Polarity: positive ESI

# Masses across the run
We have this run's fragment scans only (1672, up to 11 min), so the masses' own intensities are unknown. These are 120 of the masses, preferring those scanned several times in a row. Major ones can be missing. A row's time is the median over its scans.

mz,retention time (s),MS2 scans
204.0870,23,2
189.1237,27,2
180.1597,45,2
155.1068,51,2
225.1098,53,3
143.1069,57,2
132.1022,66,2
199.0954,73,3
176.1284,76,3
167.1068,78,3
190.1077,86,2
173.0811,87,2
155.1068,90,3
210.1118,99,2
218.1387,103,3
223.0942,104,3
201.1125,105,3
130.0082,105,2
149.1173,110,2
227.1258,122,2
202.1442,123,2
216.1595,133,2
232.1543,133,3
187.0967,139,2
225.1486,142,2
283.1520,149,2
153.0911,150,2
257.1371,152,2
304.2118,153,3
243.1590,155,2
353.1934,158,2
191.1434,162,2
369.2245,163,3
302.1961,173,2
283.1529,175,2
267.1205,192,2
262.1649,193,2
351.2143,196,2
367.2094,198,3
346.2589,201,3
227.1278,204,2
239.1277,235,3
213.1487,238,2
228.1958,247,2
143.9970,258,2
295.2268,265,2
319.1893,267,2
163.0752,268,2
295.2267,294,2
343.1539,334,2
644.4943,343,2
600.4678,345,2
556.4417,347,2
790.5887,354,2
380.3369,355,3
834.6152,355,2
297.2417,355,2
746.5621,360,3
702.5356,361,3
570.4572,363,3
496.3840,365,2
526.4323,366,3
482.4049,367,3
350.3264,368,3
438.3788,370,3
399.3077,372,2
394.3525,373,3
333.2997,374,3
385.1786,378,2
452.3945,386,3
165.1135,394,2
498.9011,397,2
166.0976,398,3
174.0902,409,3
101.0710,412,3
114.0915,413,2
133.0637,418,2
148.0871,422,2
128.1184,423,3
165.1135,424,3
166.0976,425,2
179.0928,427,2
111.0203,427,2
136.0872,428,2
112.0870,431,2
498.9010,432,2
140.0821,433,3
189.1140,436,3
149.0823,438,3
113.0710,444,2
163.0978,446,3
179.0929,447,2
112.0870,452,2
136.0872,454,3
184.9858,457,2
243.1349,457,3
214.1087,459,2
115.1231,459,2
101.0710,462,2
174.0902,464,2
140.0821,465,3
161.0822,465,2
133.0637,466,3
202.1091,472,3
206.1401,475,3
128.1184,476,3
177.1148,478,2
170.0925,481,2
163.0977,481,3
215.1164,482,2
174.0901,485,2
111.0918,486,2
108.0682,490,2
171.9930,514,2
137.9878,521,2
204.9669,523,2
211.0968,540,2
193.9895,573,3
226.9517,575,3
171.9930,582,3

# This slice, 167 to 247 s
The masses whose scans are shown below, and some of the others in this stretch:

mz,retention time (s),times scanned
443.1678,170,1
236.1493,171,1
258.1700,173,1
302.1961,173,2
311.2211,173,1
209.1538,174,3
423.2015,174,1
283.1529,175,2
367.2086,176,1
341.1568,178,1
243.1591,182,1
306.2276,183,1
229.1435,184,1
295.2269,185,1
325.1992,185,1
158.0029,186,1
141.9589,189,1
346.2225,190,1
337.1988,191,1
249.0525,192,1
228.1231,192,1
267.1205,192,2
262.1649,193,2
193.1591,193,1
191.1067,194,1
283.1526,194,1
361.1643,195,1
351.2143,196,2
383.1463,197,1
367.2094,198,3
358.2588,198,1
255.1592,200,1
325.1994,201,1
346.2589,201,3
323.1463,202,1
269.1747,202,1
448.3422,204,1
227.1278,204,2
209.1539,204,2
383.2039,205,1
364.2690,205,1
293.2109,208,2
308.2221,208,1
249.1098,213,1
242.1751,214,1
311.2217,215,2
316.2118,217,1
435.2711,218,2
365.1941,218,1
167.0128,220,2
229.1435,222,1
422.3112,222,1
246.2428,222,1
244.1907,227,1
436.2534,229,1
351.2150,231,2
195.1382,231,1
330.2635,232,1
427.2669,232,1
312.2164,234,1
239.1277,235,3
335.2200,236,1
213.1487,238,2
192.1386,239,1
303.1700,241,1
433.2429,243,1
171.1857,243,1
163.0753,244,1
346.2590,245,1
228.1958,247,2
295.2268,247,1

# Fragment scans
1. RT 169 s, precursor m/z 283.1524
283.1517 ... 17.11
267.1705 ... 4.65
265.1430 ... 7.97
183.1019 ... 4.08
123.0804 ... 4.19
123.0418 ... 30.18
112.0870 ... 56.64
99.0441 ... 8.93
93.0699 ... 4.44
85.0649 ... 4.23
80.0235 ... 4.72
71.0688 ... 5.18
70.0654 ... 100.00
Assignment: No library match. No formula scored well. Low-mass fragments fit 112.0870 C5H10N3+, 99.0441 C5H7O2+, 70.0654 C4H8N+. Possible markers: 70.0654 (proline immonium).

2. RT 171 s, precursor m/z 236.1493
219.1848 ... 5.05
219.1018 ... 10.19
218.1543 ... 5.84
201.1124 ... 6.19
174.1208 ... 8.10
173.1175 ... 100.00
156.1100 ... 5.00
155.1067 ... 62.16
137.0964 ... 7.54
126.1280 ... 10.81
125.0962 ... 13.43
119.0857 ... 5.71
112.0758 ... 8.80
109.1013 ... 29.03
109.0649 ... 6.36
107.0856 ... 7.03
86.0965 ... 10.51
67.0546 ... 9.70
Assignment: Ion C10H22NO5+, likely [M+NH4]+ of C10H18O5; structure open. Confidence 0.96.
Peak assignments:
67.0546 C5H7+
107.0856 C8H11+
109.0649 C7H9O+
109.1013 C8H13+
119.0857 C9H11+
125.0962 C8H13O+
137.0964 C9H13O+
155.1067 C9H15O2+
173.1175 C9H17O3+ loss of CH5NO2
201.1124 C10H17O4+ loss of H2O + NH3
Candidates for C10H18O5 [M+NH4]+, with the chance of each:
32% 2-Hydroxydecanedioic acid, O=C(O)CCCCCCCC(O)C(=O)O
68% something else

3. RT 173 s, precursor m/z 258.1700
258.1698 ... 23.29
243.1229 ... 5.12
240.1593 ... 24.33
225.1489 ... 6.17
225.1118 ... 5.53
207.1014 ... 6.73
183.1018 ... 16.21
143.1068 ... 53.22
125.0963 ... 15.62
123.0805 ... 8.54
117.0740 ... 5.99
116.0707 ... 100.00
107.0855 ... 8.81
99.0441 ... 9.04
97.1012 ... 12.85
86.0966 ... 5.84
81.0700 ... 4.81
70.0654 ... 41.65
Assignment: Ion C13H24NO4+, likely [M+H]+ of C13H23NO4; structure open. Confidence 0.91. Class: Carboxylic acids and derivatives.
Peak assignments:
70.0654 C4H8N+
81.0700 C6H9+
86.0966 C5H12N+
97.1012 C7H13+
99.0441 C5H7O2+
107.0855 C8H11+
116.0707 C5H10NO2+
123.0805 C8H11O+
125.0963 C8H13O+
143.1068 C8H15O2+
183.1018 C10H15O3+ loss of C3H9NO
240.1593 C13H22NO3+ loss of H2O
258.1698 C13H24NO4+ (precursor)
Candidates for C13H23NO4 [M+H]+, with the chance of each:
13% CCCCCC(O)CC(=O)N1CCCC1C(=O)O (in silico)
87% something else

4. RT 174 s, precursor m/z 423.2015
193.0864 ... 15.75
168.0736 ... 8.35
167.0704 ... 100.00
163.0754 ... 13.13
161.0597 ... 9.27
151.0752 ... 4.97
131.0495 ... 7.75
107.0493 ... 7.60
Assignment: Tentatively 5,5'-Dimethoxysecoisolariciresinol, COc1cc(CC(CO)C(CO)Cc2cc(OC)c(O)c(OC)c2)cc(OC)c1O (C22H30O8, [M+H]+). Confidence 0.55.
Peak assignments:
107.0493 C7H7O+
131.0495 C9H7O+
151.0752 C9H11O2+
161.0597 C10H9O2+
163.0754 C10H11O2+
167.0704 C9H11O3+
193.0864 C11H13O3+
Candidates for C22H30O8 [M+H]+, with the chance of each:
55% 5,5'-Dimethoxysecoisolariciresinol, COc1cc(CC(CO)C(CO)Cc2cc(OC)c(O)c(OC)c2)cc(OC)c1O
4% COc1cc(CC(O)C(O)CC(O)CCc2cc(OC)c(O)c(OC)c2)ccc1O
41% something else

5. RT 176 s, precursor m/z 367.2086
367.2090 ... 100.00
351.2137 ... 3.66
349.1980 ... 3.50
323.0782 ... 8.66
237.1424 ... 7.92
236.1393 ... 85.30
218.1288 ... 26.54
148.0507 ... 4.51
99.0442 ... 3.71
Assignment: [M+Na]+ of C18H32O6; a weak lead is delta14-9-PhytoF, CCC(O)C=CC(O)C1CC(O)C(CCCCCCCC(=O)O)O1 or something close to it. A better scan would help confirm this. Confidence 0.53.
Peak assignments:
99.0442 C5H7O2+
349.1980 C18H30NaO5+ loss of H2O
367.2090 C18H32NaO6+ (precursor)
Candidates for C18H32O6 [M+Na]+, with the chance of each:
12% delta14-9-PhytoF, CCC(O)C=CC(O)C1CC(O)C(CCCCCCCC(=O)O)O1
5% delta10-13-PhytoF, CCC1OC(C(O)C=CC(O)CCCCCCCC(=O)O)CC1O
5% delta14-10-PhytoF, CCC(O)C=CC1OC(C(O)CCCCCCCC(=O)O)CC1O
5% FA 18:2+4O, CCC(O)C1CC(O)C(C=CC(O)CCCCCCCC(=O)O)O1
4% CCC(O)C1CC(O)C(CC=CCC(O)CCCCCC(=O)O)O1
69% something else

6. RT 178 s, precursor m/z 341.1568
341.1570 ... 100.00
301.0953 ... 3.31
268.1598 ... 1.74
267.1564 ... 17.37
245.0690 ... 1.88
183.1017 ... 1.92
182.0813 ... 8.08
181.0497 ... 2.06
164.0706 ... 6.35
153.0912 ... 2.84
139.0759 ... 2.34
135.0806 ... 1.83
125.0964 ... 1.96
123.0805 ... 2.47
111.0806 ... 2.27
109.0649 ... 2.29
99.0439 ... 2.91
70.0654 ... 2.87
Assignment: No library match. No formula scored well. Mass differences fit C2H2O3 to 267.1564. Low-mass fragments fit 139.0759 C8H11O2+, 135.0806 C9H11O+, 125.0964 C8H13O+, 123.0805 C8H11O+, 111.0806 C7H11O+, 109.0649 C7H9O+, 99.0439 C5H7O2+, 70.0654 C4H8N+. Possible markers: 70.0654 (proline immonium).

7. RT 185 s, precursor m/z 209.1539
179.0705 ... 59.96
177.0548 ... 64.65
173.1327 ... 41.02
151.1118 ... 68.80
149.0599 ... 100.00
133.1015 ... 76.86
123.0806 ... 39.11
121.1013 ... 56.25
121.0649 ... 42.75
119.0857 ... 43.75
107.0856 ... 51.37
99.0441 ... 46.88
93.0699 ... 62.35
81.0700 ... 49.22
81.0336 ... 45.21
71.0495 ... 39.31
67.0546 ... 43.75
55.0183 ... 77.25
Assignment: Ion formula C13H21O2+; adduct and structure open. Confidence 1.00.
Peak assignments:
55.0183 C3H3O+
67.0546 C5H7+
71.0495 C4H7O+
81.0336 C5H5O+
81.0700 C6H9+
93.0699 C7H9+
99.0441 C5H7O2+
107.0856 C8H11+
119.0857 C9H11+ loss of C4H10O2
121.0649 C8H9O+ loss of C5H12O
121.1013 C9H13+ loss of C4H8O2
123.0806 C8H11O+ loss of C5H10O
133.1015 C10H13+ loss of C3H8O2
151.1118 C10H15O+ loss of C3H6O
173.1327 C13H17+ loss of 2 H2O

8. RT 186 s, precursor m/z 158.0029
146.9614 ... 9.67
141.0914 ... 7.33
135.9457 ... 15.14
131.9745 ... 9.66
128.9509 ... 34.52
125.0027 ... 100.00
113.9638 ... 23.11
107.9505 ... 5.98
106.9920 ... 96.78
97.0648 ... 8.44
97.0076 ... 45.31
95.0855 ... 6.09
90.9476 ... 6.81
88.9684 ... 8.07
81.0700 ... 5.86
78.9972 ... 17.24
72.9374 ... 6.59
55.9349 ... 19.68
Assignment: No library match. No formula scored well.

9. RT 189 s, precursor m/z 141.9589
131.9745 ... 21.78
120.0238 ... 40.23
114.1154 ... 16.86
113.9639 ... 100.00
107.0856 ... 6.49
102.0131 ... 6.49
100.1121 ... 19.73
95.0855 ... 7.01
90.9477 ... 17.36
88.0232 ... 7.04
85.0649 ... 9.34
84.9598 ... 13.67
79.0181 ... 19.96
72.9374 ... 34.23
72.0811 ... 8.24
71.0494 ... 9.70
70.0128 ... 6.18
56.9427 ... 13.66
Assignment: Reads as inorganic or metal-containing ion. Confidence 0.80.

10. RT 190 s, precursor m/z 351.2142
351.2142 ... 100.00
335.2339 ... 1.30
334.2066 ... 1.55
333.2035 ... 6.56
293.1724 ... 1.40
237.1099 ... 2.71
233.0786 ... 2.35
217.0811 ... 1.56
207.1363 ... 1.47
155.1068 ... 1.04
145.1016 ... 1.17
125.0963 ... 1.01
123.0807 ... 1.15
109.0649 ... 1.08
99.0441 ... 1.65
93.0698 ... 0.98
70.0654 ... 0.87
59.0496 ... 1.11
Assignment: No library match. No formula scored well. Mass differences fit H2O to 333.2035. Low-mass fragments fit 155.1068 C9H15O2+, 145.1016 C11H13+, 125.0963 C8H13O+, 123.0807 C8H11O+, 109.0649 C7H9O+, 99.0441 C5H7O2+, 93.0698 C7H9+, 70.0654 C4H8N+, 59.0496 C3H7O+.

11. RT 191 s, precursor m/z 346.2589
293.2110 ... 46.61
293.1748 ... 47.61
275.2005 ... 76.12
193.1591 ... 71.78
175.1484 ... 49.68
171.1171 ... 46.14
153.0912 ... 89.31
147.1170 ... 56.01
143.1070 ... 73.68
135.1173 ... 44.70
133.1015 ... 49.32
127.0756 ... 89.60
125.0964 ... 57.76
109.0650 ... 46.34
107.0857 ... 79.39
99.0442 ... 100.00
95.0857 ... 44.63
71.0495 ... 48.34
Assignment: Ion C18H36NO5+, likely [M+NH4]+ of C18H32O5; structure open. Confidence 0.87.
Peak assignments:
71.0495 C4H7O+
95.0857 C7H11+
99.0442 C5H7O2+
107.0857 C8H11+
109.0650 C7H9O+
125.0964 C8H13O+
127.0756 C7H11O2+
133.1015 C10H13+
135.1173 C10H15+
143.1070 C8H15O2+
147.1170 C11H15+
153.0912 C9H13O2+
171.1171 C13H15+
175.1484 C13H19+
275.2005 C18H27O2+
293.2110 C18H29O3+ loss of 2 H2O + NH3

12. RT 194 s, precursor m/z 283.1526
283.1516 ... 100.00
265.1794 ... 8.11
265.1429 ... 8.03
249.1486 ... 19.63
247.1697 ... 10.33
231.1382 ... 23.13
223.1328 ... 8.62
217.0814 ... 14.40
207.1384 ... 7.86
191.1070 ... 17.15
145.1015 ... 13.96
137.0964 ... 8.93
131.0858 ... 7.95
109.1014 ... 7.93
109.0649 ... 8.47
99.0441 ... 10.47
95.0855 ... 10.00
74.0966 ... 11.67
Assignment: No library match. No formula scored well. Mass differences fit H2O to 265.1429. Low-mass fragments fit 145.1015 C11H13+, 137.0964 C9H13O+, 131.0858 C10H11+, 109.1014 C8H13+, 109.0649 C7H9O+, 99.0441 C5H7O2+, 95.0855 C7H11+, 74.0966 C4H12N+.

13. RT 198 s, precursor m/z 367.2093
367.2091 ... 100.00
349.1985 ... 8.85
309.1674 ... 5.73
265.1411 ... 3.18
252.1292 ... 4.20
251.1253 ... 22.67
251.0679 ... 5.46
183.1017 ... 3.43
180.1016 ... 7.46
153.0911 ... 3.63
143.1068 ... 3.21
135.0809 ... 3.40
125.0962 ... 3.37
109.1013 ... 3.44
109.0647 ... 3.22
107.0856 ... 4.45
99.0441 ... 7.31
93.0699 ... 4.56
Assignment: Tentatively the lipid FA 18:2;O4 (C18H32O6, [M+Na]+). Confidence 0.53.
Peak assignments:
93.0699 C7H9+
99.0441 C5H7O2+
107.0856 C8H11+
109.0647 C7H9O+
109.1013 C8H13+
125.0962 C8H13O+
135.0809 C9H11O+
143.1068 C8H15O2+
153.0911 C9H13O2+
183.1017 C10H15O3+
251.1253 C12H20NaO4+
265.1411 C13H22NaO4+
309.1674 C15H26NaO5+ loss of C3H6O
349.1985 C18H30NaO5+ loss of H2O
367.2091 C18H32NaO6+ (precursor)

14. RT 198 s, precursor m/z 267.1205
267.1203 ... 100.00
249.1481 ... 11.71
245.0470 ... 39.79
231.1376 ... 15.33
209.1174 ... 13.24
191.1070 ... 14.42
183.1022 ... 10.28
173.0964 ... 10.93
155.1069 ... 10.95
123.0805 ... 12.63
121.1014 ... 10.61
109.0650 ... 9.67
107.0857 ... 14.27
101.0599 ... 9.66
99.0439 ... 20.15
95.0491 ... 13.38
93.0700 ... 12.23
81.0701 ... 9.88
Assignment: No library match. No formula scored well. Low-mass fragments fit 155.1069 C9H15O2+, 123.0805 C8H11O+, 121.1014 C9H13+, 109.0650 C7H9O+, 107.0857 C8H11+, 101.0599 C5H9O2+, 99.0439 C5H7O2+, 95.0491 C6H7O+, 93.0700 C7H9+, 81.0701 C6H9+.

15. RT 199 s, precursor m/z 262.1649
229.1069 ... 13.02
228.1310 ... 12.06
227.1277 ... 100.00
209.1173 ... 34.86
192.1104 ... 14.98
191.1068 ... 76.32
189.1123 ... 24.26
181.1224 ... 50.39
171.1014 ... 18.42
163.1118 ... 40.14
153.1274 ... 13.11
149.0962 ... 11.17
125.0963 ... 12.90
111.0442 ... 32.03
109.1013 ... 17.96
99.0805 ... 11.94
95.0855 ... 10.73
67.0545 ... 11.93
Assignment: Level 3: C12H20O5 | [M+NH4]+ | 4-Oxododecanedioic acid or isomer | O=C(O)CCCCCCCC(=O)CCC(=O)O.
Peak assignments:
95.0855 C7H11+
109.1013 C8H13+
111.0442 C6H7O2+
149.0962 C10H13O+
153.1274 C10H17O+
163.1118 C11H15O+
181.1224 C11H17O2+
191.1068 C12H15O2+
209.1173 C12H17O3+ loss of 2 H2O + NH3
227.1277 C12H19O4+ loss of H2O + NH3

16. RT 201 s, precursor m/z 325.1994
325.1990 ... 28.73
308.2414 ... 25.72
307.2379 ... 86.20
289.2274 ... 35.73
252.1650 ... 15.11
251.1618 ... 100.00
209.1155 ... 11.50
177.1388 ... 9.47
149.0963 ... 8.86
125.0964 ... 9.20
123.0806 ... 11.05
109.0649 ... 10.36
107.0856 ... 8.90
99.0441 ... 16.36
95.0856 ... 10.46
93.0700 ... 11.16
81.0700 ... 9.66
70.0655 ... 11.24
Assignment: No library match. No formula scored well. Low-mass fragments fit 149.0963 C10H13O+, 125.0964 C8H13O+, 123.0806 C8H11O+, 109.0649 C7H9O+, 107.0856 C8H11+, 99.0441 C5H7O2+, 95.0856 C7H11+, 93.0700 C7H9+, 81.0700 C6H9+, 70.0655 C4H8N+.

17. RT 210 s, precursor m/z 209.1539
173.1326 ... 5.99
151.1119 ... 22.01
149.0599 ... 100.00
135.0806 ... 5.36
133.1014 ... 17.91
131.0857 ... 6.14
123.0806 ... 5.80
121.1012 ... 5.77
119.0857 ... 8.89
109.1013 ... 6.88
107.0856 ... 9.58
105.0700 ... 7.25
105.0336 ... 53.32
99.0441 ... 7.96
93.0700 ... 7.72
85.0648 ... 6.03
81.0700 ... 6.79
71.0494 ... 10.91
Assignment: Ion C13H21O2+, likely [M+H]+ of C13H20O2; structure open. Confidence 0.85.
Peak assignments:
71.0494 C4H7O+
81.0700 C6H9+
85.0648 C5H9O+
93.0700 C7H9+
99.0441 C5H7O2+
105.0336 C7H5O+
105.0700 C8H9+
107.0856 C8H11+
109.1013 C8H13+
119.0857 C9H11+ loss of C4H10O2
121.1012 C9H13+ loss of C4H8O2
123.0806 C8H11O+ loss of C5H10O
131.0857 C10H11+
133.1014 C10H13+ loss of C3H8O2
135.0806 C9H11O+ loss of C4H10O
151.1119 C10H15O+ loss of C3H6O
173.1326 C13H17+ loss of 2 H2O
Candidates for C13H20O2 [M+H]+, with the chance of each:
13% CC(=O)C=CC12OC1(C)CCCC2(C)C
6% CC1=CC(=O)CC(C)(C)C1C=CC(C)O
81% something else

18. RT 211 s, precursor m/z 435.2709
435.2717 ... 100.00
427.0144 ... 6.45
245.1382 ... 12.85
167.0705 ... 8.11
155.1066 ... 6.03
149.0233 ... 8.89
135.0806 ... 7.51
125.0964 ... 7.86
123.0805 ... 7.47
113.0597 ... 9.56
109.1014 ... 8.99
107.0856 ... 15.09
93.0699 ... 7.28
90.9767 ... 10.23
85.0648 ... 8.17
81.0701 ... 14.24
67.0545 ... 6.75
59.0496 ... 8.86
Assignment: Tentative composition C20H39N2O8+. Another ion of the same compound would help confirm this. Confidence 0.53.
Peak assignments:
59.0496 C3H7O+
67.0545 C5H7+
81.0701 C6H9+
85.0648 C5H9O+
93.0699 C7H9+
107.0856 C8H11+
109.1014 C8H13+
113.0597 C6H9O2+
123.0805 C8H11O+
125.0964 C8H13O+
135.0806 C9H11O+
149.0233 C8H5O3+
155.1066 C9H15O2+
167.0705 C9H11O3+
245.1382 C12H21O5+
435.2717 C20H39N2O8+ (precursor)

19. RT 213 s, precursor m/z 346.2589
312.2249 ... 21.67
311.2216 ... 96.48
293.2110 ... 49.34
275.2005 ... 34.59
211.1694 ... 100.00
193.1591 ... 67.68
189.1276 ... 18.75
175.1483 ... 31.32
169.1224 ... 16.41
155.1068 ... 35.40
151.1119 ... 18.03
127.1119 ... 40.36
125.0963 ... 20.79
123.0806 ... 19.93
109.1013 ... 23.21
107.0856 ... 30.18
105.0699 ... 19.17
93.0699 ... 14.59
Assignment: Ion C18H36NO5+, likely [M+NH4]+ of C18H32O5; structure open. Confidence 0.92.
Peak assignments:
93.0699 C7H9+
105.0699 C8H9+
107.0856 C8H11+
109.1013 C8H13+
123.0806 C8H11O+
125.0963 C8H13O+
127.1119 C8H15O+
151.1119 C10H15O+
155.1068 C9H15O2+
169.1224 C10H17O2+
175.1483 C13H19+
189.1276 C13H17O+
211.1694 C13H23O2+
275.2005 C18H27O2+
293.2110 C18H29O3+ loss of 2 H2O + NH3
311.2216 C18H31O4+ loss of H2O + NH3

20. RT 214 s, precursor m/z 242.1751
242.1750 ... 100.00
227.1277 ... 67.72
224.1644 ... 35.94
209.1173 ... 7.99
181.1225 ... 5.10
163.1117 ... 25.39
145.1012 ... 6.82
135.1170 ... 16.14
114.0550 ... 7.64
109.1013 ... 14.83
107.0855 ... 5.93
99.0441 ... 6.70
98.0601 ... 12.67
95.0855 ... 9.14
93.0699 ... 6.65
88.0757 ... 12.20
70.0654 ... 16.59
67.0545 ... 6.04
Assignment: Tentative composition C13H24NO3+. Confidence 0.84.
Peak assignments:
67.0545 C5H7+
70.0654 C4H8N+
88.0757 C4H10NO+
93.0699 C7H9+
95.0855 C7H11+
98.0601 C5H8NO+
99.0441 C5H7O2+
107.0855 C8H11+
109.1013 C8H13+
114.0550 C5H8NO2+
135.1170 C10H15+
145.1012 C11H13+
163.1117 C11H15O+
181.1225 C11H17O2+ loss of C2H7NO
224.1644 C13H22NO2+ loss of H2O
242.1750 C13H24NO3+ (precursor)

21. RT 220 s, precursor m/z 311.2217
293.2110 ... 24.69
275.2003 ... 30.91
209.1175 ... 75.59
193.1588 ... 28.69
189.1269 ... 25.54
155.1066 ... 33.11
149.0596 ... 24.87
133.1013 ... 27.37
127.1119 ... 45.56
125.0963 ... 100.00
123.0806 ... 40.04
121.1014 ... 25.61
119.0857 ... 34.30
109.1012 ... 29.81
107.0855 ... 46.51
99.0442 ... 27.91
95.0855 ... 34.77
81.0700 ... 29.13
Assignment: Ion formula C18H31O4+; adduct and structure open. Confidence 1.00.
Peak assignments:
81.0700 C6H9+
95.0855 C7H11+
99.0442 C5H7O2+
107.0855 C8H11+
109.1012 C8H13+
119.0857 C9H11+
121.1014 C9H13+
123.0806 C8H11O+
125.0963 C8H13O+
127.1119 C8H15O+
133.1013 C10H13+
149.0596 C9H9O2+
155.1066 C9H15O2+
193.1588 C13H21O+
209.1175 C12H17O3+
275.2003 C18H27O2+ loss of 2 H2O
293.2110 C18H29O3+ loss of H2O

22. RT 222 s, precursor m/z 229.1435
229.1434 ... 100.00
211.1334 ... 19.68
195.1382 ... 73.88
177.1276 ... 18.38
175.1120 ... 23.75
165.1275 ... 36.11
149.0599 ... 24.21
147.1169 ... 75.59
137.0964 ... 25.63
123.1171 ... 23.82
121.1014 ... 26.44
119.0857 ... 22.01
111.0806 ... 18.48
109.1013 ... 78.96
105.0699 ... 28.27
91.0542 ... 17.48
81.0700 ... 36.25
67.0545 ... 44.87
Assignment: Ion formula C12H21O4+; adduct and structure open. Confidence 1.00.
Peak assignments:
67.0545 C5H7+
81.0700 C6H9+
91.0542 C7H7+
105.0699 C8H9+
109.1013 C8H13+
111.0806 C7H11O+
119.0857 C9H11+
121.1014 C9H13+
123.1171 C9H15+
137.0964 C9H13O+ loss of C3H8O3
147.1169 C11H15+
149.0599 C9H9O2+
165.1275 C11H17O+ loss of CH2O2 + H2O
175.1120 C12H15O+ loss of 3 H2O
211.1334 C12H19O3+ loss of H2O
229.1434 C12H21O4+ (precursor)

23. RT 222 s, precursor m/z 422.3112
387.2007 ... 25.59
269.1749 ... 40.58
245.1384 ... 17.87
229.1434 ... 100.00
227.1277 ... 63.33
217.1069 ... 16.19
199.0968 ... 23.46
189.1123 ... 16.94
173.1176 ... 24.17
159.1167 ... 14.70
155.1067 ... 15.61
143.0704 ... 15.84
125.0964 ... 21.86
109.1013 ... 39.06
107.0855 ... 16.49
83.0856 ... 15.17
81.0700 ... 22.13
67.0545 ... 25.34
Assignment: Tentatively the lipid MG 18:1;O3 (C21H40O7, [M+NH4]+). Confidence 0.51.
Peak assignments:
67.0545 C5H7+
81.0700 C6H9+
83.0856 C6H11+
107.0855 C8H11+
109.1013 C8H13+
125.0964 C8H13O+
143.0704 C7H11O3+
155.1067 C9H15O2+
159.1167 C12H15+
173.1176 C9H17O3+
189.1123 C9H17O4+
199.0968 C10H15O4+
217.1069 C10H17O5+
227.1277 C12H19O4+
229.1434 C12H21O4+

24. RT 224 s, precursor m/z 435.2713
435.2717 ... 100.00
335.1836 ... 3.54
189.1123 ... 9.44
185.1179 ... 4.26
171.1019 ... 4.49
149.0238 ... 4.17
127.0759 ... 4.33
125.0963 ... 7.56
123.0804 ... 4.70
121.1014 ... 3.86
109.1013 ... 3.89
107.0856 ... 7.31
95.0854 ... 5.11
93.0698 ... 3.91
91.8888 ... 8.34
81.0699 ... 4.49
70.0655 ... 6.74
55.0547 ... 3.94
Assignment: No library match. No formula scored well. Low-mass fragments fit 171.1019 C9H15O3+, 127.0759 C7H11O2+, 125.0963 C8H13O+, 123.0804 C8H11O+, 121.1014 C9H13+, 109.1013 C8H13+, 107.0856 C8H11+, 95.0854 C7H11+, 93.0698 C7H9+, 81.0699 C6H9+, 70.0655 C4H8N+, 55.0547 C4H7+. Possible markers: 70.0655 (proline immonium).

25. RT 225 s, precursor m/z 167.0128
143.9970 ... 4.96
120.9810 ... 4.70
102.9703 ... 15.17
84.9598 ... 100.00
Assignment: Probably not a sample metabolite as such: calcium adduct ion, CaC5H7N2O2+. Confidence 0.89.

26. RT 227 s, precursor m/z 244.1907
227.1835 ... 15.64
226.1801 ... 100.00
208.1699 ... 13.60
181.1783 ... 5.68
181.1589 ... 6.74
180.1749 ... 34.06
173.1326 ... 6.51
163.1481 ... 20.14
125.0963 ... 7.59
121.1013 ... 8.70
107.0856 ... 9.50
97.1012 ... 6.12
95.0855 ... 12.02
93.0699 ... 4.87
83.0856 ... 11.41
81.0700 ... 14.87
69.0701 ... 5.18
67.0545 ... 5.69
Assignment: Ion C13H26NO3+, likely [M+H]+ of C13H25NO3; structure open. Confidence 0.97.
Peak assignments:
67.0545 C5H7+
69.0701 C5H9+
81.0700 C6H9+
83.0856 C6H11+
93.0699 C7H9+
95.0855 C7H11+
97.1012 C7H13+
107.0856 C8H11+
121.1013 C9H13+
125.0963 C8H13O+
163.1481 C12H19+
173.1326 C13H17+
180.1749 C12H22N+ loss of CH2O2 + H2O
181.1589 C12H21O+ loss of CH5NO2
208.1699 C13H22NO+ loss of 2 H2O
226.1801 C13H24NO2+ loss of H2O
Candidates for C13H25NO3 [M+H]+, with the chance of each:
21% 13-amino-13-oxotridecanoic acid, NC(=O)CCCCCCCCCCCC(=O)O (in silico)
79% something else

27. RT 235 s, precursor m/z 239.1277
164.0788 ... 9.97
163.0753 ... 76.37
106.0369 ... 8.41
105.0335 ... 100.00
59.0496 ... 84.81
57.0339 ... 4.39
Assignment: Ion C13H19O4+, likely [M+H]+ of C13H18O4; structure open. Confidence 0.99.
Peak assignments:
57.0339 C3H5O+
59.0496 C3H7O+
105.0335 C7H5O+
163.0753 C10H11O2+ loss of C3H8O2
Candidates for C13H18O4 [M+H]+, with the chance of each:
5% 1-(1-hydroxypropan-2-yloxy)propan-2-yl benzoate, CC(CO)OCC(C)OC(=O)c1ccccc1
4% 3-(3-hydroxypropoxy)propyl benzoate, O=C(OCCCOCCCO)c1ccccc1
3% 1-(2-hydroxypropoxy)propan-2-yl benzoate, CC(O)COCC(C)OC(=O)c1ccccc1
88% something else

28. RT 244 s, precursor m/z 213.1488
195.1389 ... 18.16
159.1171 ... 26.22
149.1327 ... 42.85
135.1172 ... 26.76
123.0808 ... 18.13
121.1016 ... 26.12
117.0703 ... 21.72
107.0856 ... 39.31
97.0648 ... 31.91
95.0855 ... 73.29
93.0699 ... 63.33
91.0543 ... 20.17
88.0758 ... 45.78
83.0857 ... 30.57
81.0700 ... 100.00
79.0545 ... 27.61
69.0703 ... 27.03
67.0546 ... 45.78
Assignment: Ion formula C12H21O3+; adduct and structure open. Confidence 1.00.
Peak assignments:
67.0546 C5H7+
69.0703 C5H9+
79.0545 C6H7+
81.0700 C6H9+
83.0857 C6H11+
91.0543 C7H7+
93.0699 C7H9+
95.0855 C7H11+
97.0648 C6H9O+
107.0856 C8H11+
117.0703 C9H9+
121.1016 C9H13+ loss of C3H8O3
123.0808 C8H11O+ loss of C4H10O2
135.1172 C10H15+ loss of C2H6O3
149.1327 C11H17+ loss of CH2O2 + H2O
159.1171 C12H15+ loss of 3 H2O
195.1389 C12H19O2+ loss of H2O
Candidates for C12H22O4 [M+H-H2O]+, with the chance of each:
13% Dodecanedioic acid, O=C(O)CCCCCCCCCCC(=O)O
87% something else

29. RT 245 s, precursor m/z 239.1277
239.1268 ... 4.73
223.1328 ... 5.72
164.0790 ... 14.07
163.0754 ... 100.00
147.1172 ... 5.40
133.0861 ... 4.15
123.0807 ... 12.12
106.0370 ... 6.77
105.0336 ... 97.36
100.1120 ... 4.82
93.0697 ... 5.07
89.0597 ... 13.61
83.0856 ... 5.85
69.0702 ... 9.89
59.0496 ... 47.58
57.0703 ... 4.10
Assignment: Ion C13H19O4+, likely [M+H]+ of C13H18O4; structure open. Confidence 0.94.
Peak assignments:
57.0703 C4H9+
59.0496 C3H7O+
69.0702 C5H9+
83.0856 C6H11+
89.0597 C4H9O2+
93.0697 C7H9+
105.0336 C7H5O+
123.0807 C8H11O+
133.0861 C6H13O3+
147.1172 C11H15+ loss of C2H4O4
163.0754 C10H11O2+ loss of C3H8O2
239.1268 C13H19O4+ (precursor)
Candidates for C13H18O4 [M+H]+, with the chance of each:
14% 2-[2-(2-methoxyethoxy)ethoxy]-1-phenylethanone, COCCOCCOCC(=O)c1ccccc1
9% 1-(2-hydroxypropoxy)propan-2-yl benzoate, CC(O)COCC(C)OC(=O)c1ccccc1
77% something else

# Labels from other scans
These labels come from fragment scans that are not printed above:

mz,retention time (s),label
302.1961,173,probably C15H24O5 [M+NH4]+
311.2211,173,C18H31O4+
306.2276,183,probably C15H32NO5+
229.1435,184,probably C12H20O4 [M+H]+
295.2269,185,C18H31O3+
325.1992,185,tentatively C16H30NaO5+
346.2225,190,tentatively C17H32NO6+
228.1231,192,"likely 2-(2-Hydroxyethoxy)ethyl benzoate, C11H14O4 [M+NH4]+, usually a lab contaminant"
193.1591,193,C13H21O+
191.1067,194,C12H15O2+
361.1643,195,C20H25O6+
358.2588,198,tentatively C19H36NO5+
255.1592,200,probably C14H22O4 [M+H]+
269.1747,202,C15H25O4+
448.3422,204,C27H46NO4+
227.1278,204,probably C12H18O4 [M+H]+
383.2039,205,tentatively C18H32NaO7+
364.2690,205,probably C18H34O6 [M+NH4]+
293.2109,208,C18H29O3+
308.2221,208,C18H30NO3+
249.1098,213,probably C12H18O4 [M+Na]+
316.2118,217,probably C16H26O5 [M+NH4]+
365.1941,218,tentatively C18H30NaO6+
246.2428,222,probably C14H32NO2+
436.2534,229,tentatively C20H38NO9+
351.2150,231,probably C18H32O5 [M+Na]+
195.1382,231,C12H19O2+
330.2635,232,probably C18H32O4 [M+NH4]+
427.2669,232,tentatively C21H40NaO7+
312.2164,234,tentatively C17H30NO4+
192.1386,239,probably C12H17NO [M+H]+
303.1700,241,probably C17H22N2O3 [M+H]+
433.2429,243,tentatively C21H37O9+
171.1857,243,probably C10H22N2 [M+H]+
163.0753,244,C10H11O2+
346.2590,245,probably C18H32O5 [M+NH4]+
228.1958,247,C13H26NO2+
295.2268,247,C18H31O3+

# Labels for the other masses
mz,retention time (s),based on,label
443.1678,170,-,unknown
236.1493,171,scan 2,probably C10H18O5 [M+NH4]+
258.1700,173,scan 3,probably C13H23NO4 [M+H]+
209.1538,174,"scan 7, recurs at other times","C13H21O2+ (perhaps background, or a peak's tail)"
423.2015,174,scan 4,"tentatively 5,5'-Dimethoxysecoisolariciresinol, C22H30O8 [M+H]+"
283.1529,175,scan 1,unknown
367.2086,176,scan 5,"tentatively delta14-9-PhytoF or an isomer, C18H32O6 [M+Na]+"
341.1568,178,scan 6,unknown
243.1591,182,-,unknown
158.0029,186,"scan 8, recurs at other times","unknown (perhaps background, or a peak's tail)"
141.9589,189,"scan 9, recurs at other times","probably an inorganic or metal-containing ion (perhaps background, or a peak's tail)"
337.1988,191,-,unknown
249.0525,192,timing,"probably [M+K]+ of the molecule that gives 228.1231 (likely 2-(2-Hydroxyethoxy)ethyl benzoate), usually a lab contaminant"
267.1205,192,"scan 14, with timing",probably [M+Na]+ of the molecule that gives 262.1649 (tentatively 4-Oxododecanedioic acid or an isomer)
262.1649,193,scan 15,"tentatively 4-Oxododecanedioic acid or an isomer, C12H20O5 [M+NH4]+"
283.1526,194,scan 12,unknown
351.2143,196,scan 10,unknown
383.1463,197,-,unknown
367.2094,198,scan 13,"tentatively FA 18:2;O4, C18H32O6 [M+Na]+"
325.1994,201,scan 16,unknown
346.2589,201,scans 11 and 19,probably C18H32O5 [M+NH4]+
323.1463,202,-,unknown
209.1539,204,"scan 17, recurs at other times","probably C13H20O2 [M+H]+ (perhaps background, or a peak's tail)"
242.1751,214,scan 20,tentatively C13H24NO3+
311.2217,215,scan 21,C18H31O4+
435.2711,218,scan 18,tentatively C20H39N2O8+
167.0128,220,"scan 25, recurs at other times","probably a calcium adduct ion (perhaps background, or a peak's tail)"
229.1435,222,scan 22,C12H21O4+
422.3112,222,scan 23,"tentatively MG 18:1;O3, C21H40O7 [M+NH4]+"
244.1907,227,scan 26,probably C13H25NO3 [M+H]+
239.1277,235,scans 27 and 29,probably C13H18O4 [M+H]+
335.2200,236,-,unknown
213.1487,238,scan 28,C12H21O3+

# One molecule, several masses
- At 192 s, 2 masses probably come from one molecule, likely 2-(2-Hydroxyethoxy)ethyl benzoate (C11H14O4), usually a lab contaminant: 228.1231 [M+NH4]+ and 249.0525 [M+K]+.
- At 193 s, 2 masses probably come from one molecule, tentatively 4-Oxododecanedioic acid or an isomer (C12H20O5): 262.1649 [M+NH4]+ and 267.1205 [M+Na]+.